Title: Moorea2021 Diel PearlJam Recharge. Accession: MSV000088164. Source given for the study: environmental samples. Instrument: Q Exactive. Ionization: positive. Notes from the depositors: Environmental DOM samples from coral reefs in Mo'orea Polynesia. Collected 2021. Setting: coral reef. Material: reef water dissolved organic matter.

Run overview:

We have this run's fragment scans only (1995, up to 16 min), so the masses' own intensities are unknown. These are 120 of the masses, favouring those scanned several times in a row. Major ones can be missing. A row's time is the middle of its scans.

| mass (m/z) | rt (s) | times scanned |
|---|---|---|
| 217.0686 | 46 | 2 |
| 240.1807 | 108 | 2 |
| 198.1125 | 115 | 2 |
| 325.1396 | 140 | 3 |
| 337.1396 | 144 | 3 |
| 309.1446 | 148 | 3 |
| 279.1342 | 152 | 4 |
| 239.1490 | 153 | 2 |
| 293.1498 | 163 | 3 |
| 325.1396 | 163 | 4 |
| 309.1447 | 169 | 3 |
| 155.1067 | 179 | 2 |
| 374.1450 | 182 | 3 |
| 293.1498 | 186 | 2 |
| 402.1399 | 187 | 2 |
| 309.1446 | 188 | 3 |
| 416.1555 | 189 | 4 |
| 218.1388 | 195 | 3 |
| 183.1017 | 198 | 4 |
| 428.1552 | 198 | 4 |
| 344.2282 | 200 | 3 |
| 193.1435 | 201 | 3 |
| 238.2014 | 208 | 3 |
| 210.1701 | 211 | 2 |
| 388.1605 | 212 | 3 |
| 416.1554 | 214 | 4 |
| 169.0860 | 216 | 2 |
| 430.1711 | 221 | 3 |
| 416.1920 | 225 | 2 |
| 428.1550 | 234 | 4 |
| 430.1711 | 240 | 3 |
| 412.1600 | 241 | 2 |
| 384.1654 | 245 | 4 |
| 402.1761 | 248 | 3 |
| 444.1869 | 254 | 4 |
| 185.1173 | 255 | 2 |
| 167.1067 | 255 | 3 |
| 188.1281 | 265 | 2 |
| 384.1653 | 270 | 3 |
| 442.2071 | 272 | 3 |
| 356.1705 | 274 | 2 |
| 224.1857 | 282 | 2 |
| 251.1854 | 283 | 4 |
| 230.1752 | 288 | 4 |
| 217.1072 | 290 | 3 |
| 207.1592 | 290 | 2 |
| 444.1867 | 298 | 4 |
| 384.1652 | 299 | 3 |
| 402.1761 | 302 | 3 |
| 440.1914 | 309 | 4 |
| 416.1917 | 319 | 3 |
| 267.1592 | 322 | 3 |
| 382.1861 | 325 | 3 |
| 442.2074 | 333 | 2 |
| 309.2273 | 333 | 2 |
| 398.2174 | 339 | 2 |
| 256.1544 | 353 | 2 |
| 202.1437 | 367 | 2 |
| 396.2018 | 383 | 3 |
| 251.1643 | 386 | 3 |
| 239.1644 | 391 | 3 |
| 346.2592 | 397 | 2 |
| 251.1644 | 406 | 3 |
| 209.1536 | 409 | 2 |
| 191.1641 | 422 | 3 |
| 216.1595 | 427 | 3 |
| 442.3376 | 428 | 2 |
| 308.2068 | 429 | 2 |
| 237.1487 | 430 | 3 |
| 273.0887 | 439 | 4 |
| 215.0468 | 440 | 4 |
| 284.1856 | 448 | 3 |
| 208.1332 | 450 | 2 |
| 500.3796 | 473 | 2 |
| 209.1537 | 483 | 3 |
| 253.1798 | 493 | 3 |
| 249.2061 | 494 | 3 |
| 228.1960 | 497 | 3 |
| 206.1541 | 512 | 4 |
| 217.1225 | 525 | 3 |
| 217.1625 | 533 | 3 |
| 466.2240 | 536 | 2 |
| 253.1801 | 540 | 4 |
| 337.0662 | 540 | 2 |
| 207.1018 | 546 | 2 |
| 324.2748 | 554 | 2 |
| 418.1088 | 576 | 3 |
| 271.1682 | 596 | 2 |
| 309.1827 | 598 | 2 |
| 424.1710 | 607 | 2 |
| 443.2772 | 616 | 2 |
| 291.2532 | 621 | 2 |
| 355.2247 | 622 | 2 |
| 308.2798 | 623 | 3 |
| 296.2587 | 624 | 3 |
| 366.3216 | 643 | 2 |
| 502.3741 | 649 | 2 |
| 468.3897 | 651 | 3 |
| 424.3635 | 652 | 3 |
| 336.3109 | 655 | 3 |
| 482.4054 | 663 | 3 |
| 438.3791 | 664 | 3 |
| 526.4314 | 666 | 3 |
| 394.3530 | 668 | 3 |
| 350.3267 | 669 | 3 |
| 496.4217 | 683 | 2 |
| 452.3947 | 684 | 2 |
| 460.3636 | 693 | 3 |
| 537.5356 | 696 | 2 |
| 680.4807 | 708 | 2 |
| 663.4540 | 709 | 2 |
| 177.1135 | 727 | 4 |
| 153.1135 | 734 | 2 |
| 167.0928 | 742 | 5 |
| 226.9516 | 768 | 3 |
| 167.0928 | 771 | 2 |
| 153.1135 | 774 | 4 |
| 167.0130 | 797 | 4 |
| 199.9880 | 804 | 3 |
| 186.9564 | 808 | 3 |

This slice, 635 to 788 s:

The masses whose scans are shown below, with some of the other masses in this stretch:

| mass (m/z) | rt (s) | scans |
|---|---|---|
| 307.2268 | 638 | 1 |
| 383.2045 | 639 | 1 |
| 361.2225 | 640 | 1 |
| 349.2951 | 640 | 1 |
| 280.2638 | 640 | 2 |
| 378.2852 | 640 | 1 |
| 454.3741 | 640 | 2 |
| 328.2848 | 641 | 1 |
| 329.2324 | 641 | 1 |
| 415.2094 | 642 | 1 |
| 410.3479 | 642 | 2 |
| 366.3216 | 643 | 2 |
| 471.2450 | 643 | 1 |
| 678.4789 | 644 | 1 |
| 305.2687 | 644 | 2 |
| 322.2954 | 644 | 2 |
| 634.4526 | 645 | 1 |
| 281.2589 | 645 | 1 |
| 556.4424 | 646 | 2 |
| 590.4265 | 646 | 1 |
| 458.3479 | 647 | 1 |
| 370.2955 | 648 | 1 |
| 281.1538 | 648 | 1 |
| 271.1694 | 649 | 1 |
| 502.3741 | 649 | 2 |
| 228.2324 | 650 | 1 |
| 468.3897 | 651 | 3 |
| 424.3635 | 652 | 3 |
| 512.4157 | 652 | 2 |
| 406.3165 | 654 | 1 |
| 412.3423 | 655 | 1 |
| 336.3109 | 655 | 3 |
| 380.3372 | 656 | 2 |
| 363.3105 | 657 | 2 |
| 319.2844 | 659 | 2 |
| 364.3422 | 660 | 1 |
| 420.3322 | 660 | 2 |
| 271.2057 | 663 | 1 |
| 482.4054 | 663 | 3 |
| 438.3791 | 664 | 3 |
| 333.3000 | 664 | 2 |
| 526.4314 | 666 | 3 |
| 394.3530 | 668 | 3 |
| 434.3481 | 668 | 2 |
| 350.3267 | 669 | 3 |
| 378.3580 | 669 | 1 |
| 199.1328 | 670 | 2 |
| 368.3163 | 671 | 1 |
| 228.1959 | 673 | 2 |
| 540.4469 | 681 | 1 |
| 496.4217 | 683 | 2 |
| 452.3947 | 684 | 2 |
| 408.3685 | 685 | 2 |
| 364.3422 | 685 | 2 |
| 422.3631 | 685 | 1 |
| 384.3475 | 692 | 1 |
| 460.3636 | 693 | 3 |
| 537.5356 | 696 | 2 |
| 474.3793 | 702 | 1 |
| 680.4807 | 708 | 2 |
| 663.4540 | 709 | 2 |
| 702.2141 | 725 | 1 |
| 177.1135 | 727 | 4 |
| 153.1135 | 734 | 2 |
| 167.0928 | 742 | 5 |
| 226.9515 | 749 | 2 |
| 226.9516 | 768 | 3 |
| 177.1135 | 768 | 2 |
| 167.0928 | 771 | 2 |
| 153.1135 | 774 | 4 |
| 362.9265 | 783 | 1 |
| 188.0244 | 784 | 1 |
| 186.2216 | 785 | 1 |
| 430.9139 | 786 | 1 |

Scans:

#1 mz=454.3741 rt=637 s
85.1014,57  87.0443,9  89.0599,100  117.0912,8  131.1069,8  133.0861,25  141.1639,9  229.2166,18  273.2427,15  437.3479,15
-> Neutral losses: NH3 to 437.3479. Tentatively CCCCCCCCCCCOCCOCCOCCOCCOCCOCCO or a related isomer (C23H48O7, [M+NH4]+). Estimated probability 0.51.

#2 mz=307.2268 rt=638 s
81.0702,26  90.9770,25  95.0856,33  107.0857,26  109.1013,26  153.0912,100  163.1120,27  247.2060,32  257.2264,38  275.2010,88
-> Ion formula C19H31O3+; adduct and structure open. Estimated probability 1.00.

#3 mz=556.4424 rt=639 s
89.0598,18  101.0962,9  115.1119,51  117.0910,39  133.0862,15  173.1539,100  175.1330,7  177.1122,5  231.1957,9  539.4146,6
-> C28H62NO9+; most likely C28H58O9 as [M+NH4]+. No structure assigned. Estimated probability 0.97. Likely class: Organooxygen compounds.

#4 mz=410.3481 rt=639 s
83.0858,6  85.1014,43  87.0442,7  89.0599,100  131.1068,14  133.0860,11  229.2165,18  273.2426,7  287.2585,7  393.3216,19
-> Neutral losses: NH3 to 393.3216. Tentatively 2-[2-[2-[2-(2-undecoxyethoxy)ethoxy]ethoxy]ethoxy]ethanol, CCCCCCCCCCCOCCOCCOCCOCCOCCO or a related isomer (C21H44O6, [M+NH4]+). Estimated probability 0.51.

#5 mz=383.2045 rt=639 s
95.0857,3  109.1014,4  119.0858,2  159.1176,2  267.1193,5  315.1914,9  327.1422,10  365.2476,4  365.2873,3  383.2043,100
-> Tributyl citrate, CCCCOC(=O)CC(O)(CC(=O)OCCCC)C(=O)OCCCC or a close isomer (C18H32O7, [M+Na]+). Another ion of the same compound would help confirm this. Estimated probability 0.92.

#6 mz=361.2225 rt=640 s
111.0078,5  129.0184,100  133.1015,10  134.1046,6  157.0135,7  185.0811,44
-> Comes out with scan 5, and the two masses fit one molecule, C18H32O7, as [M+Na]+ there and [M+H]+ here. Tributyl citrate, CCCCOC(=O)CC(O)(CC(=O)OCCCC)C(=O)OCCCC or a close isomer (C18H32O7, [M+H]+). Estimated probability 0.97. Likely class: Carboxylic acids and derivatives.
Chance of each structure for C18H32O7 [M+H]+:
  Tributyl citrate, CCCCOC(=O)CC(O)(CC(=O)OCCCC)C(=O)OCCCC: 0.29
  tris(2-methylpropyl) 2-hydroxypropane-1,2,3-tricarboxylate, CC(C)COC(=O)CC(O)(CC(=O)OCC(C)C)C(=O)OCC(C)C: 0.04
  none of these: 0.67

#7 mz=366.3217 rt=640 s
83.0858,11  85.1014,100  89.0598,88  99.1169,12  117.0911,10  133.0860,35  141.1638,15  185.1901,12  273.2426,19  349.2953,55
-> C19H44NO5+; most likely C19H40O5 as [M+NH4]+. No structure assigned. Estimated probability 0.99.

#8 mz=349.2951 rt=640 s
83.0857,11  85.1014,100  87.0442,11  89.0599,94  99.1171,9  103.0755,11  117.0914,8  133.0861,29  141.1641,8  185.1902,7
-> Elutes with scan 7, and together they fit one molecule, C19H40O5, as [M+NH4]+ there and [M+H]+ here. That would make the ion C19H41O5+.
Chance of each structure for C19H40O5 [M+H]+:
  CCCCCCCCCCOCCOCCOCCOCC(C)O (in silico): 0.08
  CCCCCCCCCCOCC(C)OCCOCCOCCO (in silico): 0.03
  CCCCCCCCCCOCCOCCOCCOCCCO (in silico): 0.03
  none of these: 0.86

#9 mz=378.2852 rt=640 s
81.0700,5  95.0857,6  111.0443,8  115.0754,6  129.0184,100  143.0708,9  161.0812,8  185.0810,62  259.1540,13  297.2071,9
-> C19H40NO6+; most likely C19H36O6 as [M+NH4]+. No structure assigned. Estimated probability 0.74.

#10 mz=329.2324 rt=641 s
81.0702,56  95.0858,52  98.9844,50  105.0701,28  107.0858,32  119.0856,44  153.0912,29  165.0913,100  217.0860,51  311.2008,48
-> Fragment formulas: 165.0913 C10H13O2+, 119.0856 C9H11+, 95.0858 C7H11+, 81.0702 C6H9+. C18H33O5+; most likely C18H32O5 as [M+H]+. No structure assigned. Estimated probability 0.85.

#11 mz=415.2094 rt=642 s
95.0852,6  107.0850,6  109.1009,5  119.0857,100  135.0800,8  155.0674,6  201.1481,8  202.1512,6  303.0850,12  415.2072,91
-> C22H32NaO6+; most likely C22H32O6 as [M+Na]+. No structure assigned. Estimated probability 0.75.

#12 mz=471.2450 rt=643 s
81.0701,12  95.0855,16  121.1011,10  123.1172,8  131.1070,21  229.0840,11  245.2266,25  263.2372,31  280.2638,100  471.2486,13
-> Fragments with one fitting formula: 131.1070 C7H15O2+, 123.1172 C9H15+, 121.1011 C9H13+, 95.0855 C7H11+, 81.0701 C6H9+. Ranked ion formulas (unconfirmed): C21H35N4O8+, score 0.34.

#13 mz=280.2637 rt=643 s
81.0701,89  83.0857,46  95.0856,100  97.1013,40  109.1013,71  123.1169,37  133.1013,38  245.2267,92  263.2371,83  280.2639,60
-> Ion formula C18H34NO+; adduct and structure open. Estimated probability 0.99.

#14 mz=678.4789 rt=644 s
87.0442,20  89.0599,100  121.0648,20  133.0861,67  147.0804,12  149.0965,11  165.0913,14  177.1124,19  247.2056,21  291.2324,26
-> Tentatively CCCCCCCCCc1ccc(OCCOCCOCCOCCOCCOCCOCCOCCOCCOCCO)cc1 or a related isomer (C35H64O11, [M+NH4]+). Estimated probability 0.52.
Chance of each structure for C35H64O11 [M+NH4]+:
  CCCCCCCCCc1ccc(OCCOCCOCCOCCOCCOCCOCCOCCOCCOCCO)cc1: 0.18
  CCCCCCC(C)(C)c1ccc(OCCOCCOCCOCCOCCOCCOCCOCCOCCOCCO)cc1: 0.14
  CC(C)CC(C)CC(C)c1ccc(OCCOCCOCCOCCOCCOCCOCCOCCOCCOCCO)cc1: 0.06
  none of these: 0.62

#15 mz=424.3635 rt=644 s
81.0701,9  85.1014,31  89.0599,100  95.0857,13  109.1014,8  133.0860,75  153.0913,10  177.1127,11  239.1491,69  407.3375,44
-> Neutral losses: NH3 to 407.3375. Fragment formulas: 407.3375 C22H47O6+, 239.1491 C10H23O6+, 95.0857 C7H11+, 85.1014 C6H13+. Likely Laureth-5, CCCCCCCCCCCCOCCOCCOCCOCCOCCO or a close isomer (C22H46O6, [M+NH4]+). Estimated probability 0.78.

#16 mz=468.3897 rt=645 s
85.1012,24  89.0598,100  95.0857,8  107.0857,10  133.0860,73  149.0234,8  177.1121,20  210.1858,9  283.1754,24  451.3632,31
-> Neutral losses: NH3 to 451.3632. C24H54NO7+; most likely C24H50O7 as [M+NH4]+. No structure assigned. Estimated probability 0.78.
Chance of each structure for C24H50O7 [M+NH4]+:
  Hexaethylene glycol monododecyl ether, CCCCCCCCCCCCOCCOCCOCCOCCOCCOCCO: 0.38
  CCCCCCCCCCC(C)OCCOCCOCCOCCOCCOCCO (in silico): 0.05
  none of these: 0.57

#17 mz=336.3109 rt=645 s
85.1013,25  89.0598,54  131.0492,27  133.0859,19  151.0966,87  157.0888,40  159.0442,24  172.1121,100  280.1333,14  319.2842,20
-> Neutral losses: NH3 to 319.2842. Assigned ions: 151.0966 C6H15O4+, 85.1013 C6H13+. Ion formula C18H42NO4+; adduct and structure open. Estimated probability 1.00. Likely class: Organooxygen compounds.

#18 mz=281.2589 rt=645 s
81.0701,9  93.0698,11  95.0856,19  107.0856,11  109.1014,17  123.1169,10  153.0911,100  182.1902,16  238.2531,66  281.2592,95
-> Neutral losses: HNCO to 238.2531. C17H33N2O+; most likely C17H32N2O as [M+H]+. No structure assigned. A better scan would help confirm this. Estimated probability 0.80.

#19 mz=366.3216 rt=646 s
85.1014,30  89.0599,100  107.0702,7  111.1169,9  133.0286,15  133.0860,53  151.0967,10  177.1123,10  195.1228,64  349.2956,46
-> C19H44NO5+; most likely C19H40O5 as [M+NH4]+. No structure assigned. Estimated probability 0.97. Likely class: Organooxygen compounds.
Chance of each structure for C19H40O5 [M+NH4]+:
  2-[2-[2-(2-undecoxyethoxy)ethoxy]ethoxy]ethanol, CCCCCCCCCCCOCCOCCOCCOCCO: 0.49
  none of these: 0.51

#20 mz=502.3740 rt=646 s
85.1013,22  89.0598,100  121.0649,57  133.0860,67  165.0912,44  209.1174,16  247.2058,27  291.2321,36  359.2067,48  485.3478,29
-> Neutral losses: NH3 to 485.3478. Fragments: 359.2067 C18H31O7+, 165.0912 C10H13O2+, 121.0649 C8H9O+. C27H52NO7+; most likely C27H48O7 as [M+NH4]+. No structure assigned. Estimated probability 1.00. Likely class: Benzene and substituted derivatives.
Chance of each structure for C27H48O7 [M+NH4]+:
  CCCCCCC(C)(C)c1ccc(OCCOCCOCCOCCOCCOCCO)cc1: 0.21
  CCCCCCCCCc1ccc(OCCOCCOCCOCCOCCOCCO)cc1: 0.14
  none of these: 0.65

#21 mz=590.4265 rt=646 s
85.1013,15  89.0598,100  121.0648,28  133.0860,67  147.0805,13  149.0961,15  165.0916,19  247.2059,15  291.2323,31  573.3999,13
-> Neutral losses: NH3 to 573.3999. Fragments: 291.2323 C19H31O2+, 165.0916 C10H13O2+, 121.0648 C8H9O+. Tentatively CCCCCCCCCc1ccc(OCCOCCOCCOCCOCCOCCOCCOCCO)cc1 or a related isomer (C31H56O9, [M+NH4]+). Estimated probability 0.52. Likely class: Phenol ethers.
Chance of each structure for C31H56O9 [M+NH4]+:
  CCCCCCCCCc1ccc(OCCOCCOCCOCCOCCOCCOCCOCCO)cc1: 0.30
  CCCCCCC(C)(C)c1ccc(OCCOCCOCCOCCOCCOCCOCCOCCO)cc1: 0.20
  none of these: 0.50

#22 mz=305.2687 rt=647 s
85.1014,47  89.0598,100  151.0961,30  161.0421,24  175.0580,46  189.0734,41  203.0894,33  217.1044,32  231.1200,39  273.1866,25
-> C17H37O4+; most likely C17H36O4 as [M+H]+. No structure assigned. Estimated probability 0.98. Likely class: Organooxygen compounds.
Chance of each structure for C17H36O4 [M+H]+:
  2-[2-(2-undecoxyethoxy)ethoxy]ethanol, CCCCCCCCCCCOCCOCCOCCO: 0.27
  none of these: 0.73

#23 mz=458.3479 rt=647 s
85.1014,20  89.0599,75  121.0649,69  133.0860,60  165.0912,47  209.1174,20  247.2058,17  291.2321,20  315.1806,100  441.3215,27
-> Neutral losses: NH3 to 441.3215. C25H48NO6+; most likely C25H44O6 as [M+NH4]+. No structure assigned. Estimated probability 1.00.
Chance of each structure for C25H44O6 [M+NH4]+:
  CCCCCCC(C)(C)c1ccc(OCCOCCOCCOCCOCCO)cc1: 0.28
  CCCCCCCCCc1ccc(OCCOCCOCCOCCOCCO)cc1: 0.14
  none of these: 0.58

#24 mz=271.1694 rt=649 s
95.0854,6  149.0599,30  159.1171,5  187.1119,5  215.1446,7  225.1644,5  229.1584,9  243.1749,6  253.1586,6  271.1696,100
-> Ion formula C18H23O2+; adduct and structure open. Estimated probability 0.99.

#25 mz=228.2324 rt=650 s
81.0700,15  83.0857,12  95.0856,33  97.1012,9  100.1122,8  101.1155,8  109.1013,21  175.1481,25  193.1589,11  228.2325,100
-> C14H30NO+; most likely C14H29NO as [M+H]+. No structure assigned. Estimated probability 0.92.
Chance of each structure for C14H29NO [M+H]+:
  2-aminotetradec-3-en-1-ol, CCCCCCCCCCC=CC(N)CO: 0.26
  none of these: 0.74

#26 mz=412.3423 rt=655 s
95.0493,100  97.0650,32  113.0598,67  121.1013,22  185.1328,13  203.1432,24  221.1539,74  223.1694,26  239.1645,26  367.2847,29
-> Fragments: 221.1539 C14H21O2+, 95.0493 C6H7O+. Ion formula C24H46NO4+; adduct and structure open. Estimated probability 0.92.

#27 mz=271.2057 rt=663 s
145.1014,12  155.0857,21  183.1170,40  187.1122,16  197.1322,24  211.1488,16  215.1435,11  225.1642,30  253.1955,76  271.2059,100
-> Ion formula C19H27O+; adduct and structure open. Estimated probability 0.99.

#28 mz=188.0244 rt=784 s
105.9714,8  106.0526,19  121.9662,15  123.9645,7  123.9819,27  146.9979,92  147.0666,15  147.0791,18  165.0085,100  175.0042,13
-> Probably not a sample metabolite as such: iron adduct ion, FeC5H12N2O2+. A better scan would help confirm this. Estimated probability 0.70.

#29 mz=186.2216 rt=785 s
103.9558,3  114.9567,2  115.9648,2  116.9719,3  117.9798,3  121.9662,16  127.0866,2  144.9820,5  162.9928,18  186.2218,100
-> Best ion formula, uncertain: C12H28N+. A better scan would help confirm this.

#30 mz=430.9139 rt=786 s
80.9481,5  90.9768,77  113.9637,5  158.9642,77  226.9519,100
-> Reads as salt cluster ion. Estimated probability 0.84.

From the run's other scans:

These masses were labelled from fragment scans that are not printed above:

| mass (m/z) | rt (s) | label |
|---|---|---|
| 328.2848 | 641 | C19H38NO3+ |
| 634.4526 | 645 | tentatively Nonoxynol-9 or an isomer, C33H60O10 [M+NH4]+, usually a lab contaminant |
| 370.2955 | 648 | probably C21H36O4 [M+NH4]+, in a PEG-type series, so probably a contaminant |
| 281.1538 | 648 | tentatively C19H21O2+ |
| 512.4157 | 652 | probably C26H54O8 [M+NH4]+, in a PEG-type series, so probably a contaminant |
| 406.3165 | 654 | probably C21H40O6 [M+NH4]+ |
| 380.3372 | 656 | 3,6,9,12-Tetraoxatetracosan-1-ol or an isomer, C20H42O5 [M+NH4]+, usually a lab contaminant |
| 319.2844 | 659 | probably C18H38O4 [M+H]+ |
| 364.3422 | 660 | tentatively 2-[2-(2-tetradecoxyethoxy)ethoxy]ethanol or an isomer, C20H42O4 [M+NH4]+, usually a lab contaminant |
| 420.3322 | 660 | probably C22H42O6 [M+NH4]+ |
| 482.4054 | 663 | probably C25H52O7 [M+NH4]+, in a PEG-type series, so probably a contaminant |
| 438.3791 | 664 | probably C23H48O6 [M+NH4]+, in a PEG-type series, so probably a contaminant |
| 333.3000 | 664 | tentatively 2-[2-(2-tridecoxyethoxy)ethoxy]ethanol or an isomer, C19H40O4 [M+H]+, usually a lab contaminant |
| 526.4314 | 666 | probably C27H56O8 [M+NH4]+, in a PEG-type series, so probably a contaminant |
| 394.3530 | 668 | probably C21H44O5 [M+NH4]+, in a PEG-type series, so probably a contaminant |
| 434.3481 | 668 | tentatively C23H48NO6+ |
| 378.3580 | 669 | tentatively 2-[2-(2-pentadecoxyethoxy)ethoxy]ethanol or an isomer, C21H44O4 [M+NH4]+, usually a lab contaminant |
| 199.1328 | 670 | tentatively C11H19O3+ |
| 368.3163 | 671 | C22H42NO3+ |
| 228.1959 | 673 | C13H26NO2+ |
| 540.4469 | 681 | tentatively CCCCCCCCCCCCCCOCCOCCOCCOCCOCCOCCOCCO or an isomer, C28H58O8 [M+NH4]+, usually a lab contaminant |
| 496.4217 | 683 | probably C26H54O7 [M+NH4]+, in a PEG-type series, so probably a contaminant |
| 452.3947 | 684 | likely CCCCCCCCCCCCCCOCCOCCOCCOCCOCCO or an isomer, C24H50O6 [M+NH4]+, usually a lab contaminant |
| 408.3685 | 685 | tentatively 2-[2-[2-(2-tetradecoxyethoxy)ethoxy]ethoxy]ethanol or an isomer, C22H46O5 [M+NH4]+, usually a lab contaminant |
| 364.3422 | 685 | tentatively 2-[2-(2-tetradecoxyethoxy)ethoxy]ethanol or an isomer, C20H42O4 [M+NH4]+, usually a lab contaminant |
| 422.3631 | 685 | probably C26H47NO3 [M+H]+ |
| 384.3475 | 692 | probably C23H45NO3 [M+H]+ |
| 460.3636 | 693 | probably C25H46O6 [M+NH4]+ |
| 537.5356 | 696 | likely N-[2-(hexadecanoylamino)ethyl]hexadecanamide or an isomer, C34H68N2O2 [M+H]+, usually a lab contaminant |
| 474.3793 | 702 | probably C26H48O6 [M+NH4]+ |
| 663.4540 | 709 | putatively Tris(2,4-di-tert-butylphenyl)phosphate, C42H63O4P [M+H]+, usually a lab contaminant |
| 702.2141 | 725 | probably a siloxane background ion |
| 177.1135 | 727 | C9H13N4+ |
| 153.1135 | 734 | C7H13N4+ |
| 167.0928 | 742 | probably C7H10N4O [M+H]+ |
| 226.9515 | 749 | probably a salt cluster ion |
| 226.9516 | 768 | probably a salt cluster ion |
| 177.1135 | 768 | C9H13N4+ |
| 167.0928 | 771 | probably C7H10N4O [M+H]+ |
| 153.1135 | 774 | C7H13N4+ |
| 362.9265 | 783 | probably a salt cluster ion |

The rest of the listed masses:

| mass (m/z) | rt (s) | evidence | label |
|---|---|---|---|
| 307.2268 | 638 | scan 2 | C19H31O3+ |
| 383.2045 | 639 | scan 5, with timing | probably [M+Na]+ of the molecule that gives 361.2225 (Tributyl citrate or an isomer), usually a lab contaminant |
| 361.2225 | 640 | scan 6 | Tributyl citrate or an isomer, C18H32O7 [M+H]+, usually a lab contaminant |
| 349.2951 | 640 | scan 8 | probably C19H40O5 [M+H]+ |
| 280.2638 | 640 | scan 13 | C18H34NO+ |
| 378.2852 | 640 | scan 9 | probably C19H36O6 [M+NH4]+ |
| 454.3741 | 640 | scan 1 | tentatively CCCCCCCCCCCOCCOCCOCCOCCOCCOCCO or an isomer, C23H48O7 [M+NH4]+, usually a lab contaminant |
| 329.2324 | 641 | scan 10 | probably C18H32O5 [M+H]+ |
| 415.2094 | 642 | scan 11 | probably C22H32O6 [M+Na]+ |
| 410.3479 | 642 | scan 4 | tentatively 2-[2-[2-[2-(2-undecoxyethoxy)ethoxy]ethoxy]ethoxy]ethanol or an isomer, C21H44O6 [M+NH4]+, usually a lab contaminant |
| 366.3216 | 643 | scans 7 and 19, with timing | probably [M+NH4]+ of the molecule that gives 349.2951 (C19H40O5) |
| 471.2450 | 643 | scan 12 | not assigned |
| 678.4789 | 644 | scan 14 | tentatively CCCCCCCCCc1ccc(OCCOCCOCCOCCOCCOCCOCCOCCOCCOCCO)cc1 or an isomer, C35H64O11 [M+NH4]+, usually a lab contaminant |
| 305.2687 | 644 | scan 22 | probably C17H36O4 [M+H]+ |
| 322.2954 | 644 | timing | probably [M+NH4]+ of the molecule that gives 305.2687 (C17H36O4) |
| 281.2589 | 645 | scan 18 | probably C17H32N2O [M+H]+ |
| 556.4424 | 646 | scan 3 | probably C28H58O9 [M+NH4]+, in a PEG-type series, so probably a contaminant |
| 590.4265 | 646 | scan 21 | tentatively CCCCCCCCCc1ccc(OCCOCCOCCOCCOCCOCCOCCOCCO)cc1 or an isomer, C31H56O9 [M+NH4]+, usually a lab contaminant |
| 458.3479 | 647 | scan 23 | probably C25H44O6 [M+NH4]+, in a PEG-type series, so probably a contaminant |
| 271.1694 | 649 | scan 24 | C18H23O2+ |
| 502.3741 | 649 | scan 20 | probably C27H48O7 [M+NH4]+, in a PEG-type series, so probably a contaminant |
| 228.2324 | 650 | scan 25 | probably C14H29NO [M+H]+ |
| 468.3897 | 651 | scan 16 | probably C24H50O7 [M+NH4]+, in a PEG-type series, so probably a contaminant |
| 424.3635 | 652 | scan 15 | likely Laureth-5 or an isomer, C22H46O6 [M+NH4]+, usually a lab contaminant |
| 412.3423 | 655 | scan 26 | C24H46NO4+ |
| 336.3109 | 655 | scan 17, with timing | probably [M+NH4]+ of the molecule that gives 319.2844 (C18H38O4) |
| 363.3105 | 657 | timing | probably [M+H]+ of the molecule that gives 380.3372 (3,6,9,12-Tetraoxatetracosan-1-ol or an isomer), usually a lab contaminant |
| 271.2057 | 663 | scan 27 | C19H27O+ |
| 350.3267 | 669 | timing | probably [M+NH4]+ of the molecule that gives 333.3000 (tentatively 2-[2-(2-tridecoxyethoxy)ethoxy]ethanol or an isomer), usually a lab contaminant |
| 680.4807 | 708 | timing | probably [M+NH4]+ of the molecule that gives 663.4540 (putatively Tris(2,4-di-tert-butylphenyl)phosphate), usually a lab contaminant |
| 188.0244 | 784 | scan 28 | probably an iron adduct ion |
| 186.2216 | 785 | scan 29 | tentatively C12H28N+ |
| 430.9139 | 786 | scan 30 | probably a salt cluster ion |

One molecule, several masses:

- At 640 s, 2 masses probably come from one molecule, Tributyl citrate or an isomer (C18H32O7), usually a lab contaminant: 361.2225 [M+H]+ and 383.2045 [M+Na]+.
- At 640 s, 2 masses probably come from one molecule, C19H40O5: 349.2951 [M+H]+ and 366.3216 [M+NH4]+.
- At 644 s, 2 masses probably come from one molecule, C17H36O4: 305.2687 [M+H]+ and 322.2954 [M+NH4]+.
- At 656 s, 2 masses probably come from one molecule, 3,6,9,12-Tetraoxatetracosan-1-ol or an isomer (C20H42O5), usually a lab contaminant: 380.3372 [M+NH4]+ and 363.3105 [M+H]+.
- At 659 s, 2 masses probably come from one molecule, C18H38O4: 319.2844 [M+H]+ and 336.3109 [M+NH4]+.
- At 664 s, 2 masses probably come from one molecule, tentatively 2-[2-(2-tridecoxyethoxy)ethoxy]ethanol or an isomer (C19H40O4), usually a lab contaminant: 333.3000 [M+H]+ and 350.3267 [M+NH4]+.
- At 709 s, 2 masses probably come from one molecule, putatively Tris(2,4-di-tert-butylphenyl)phosphate (C42H63O4P), usually a lab contaminant: 663.4540 [M+H]+ and 680.4807 [M+NH4]+.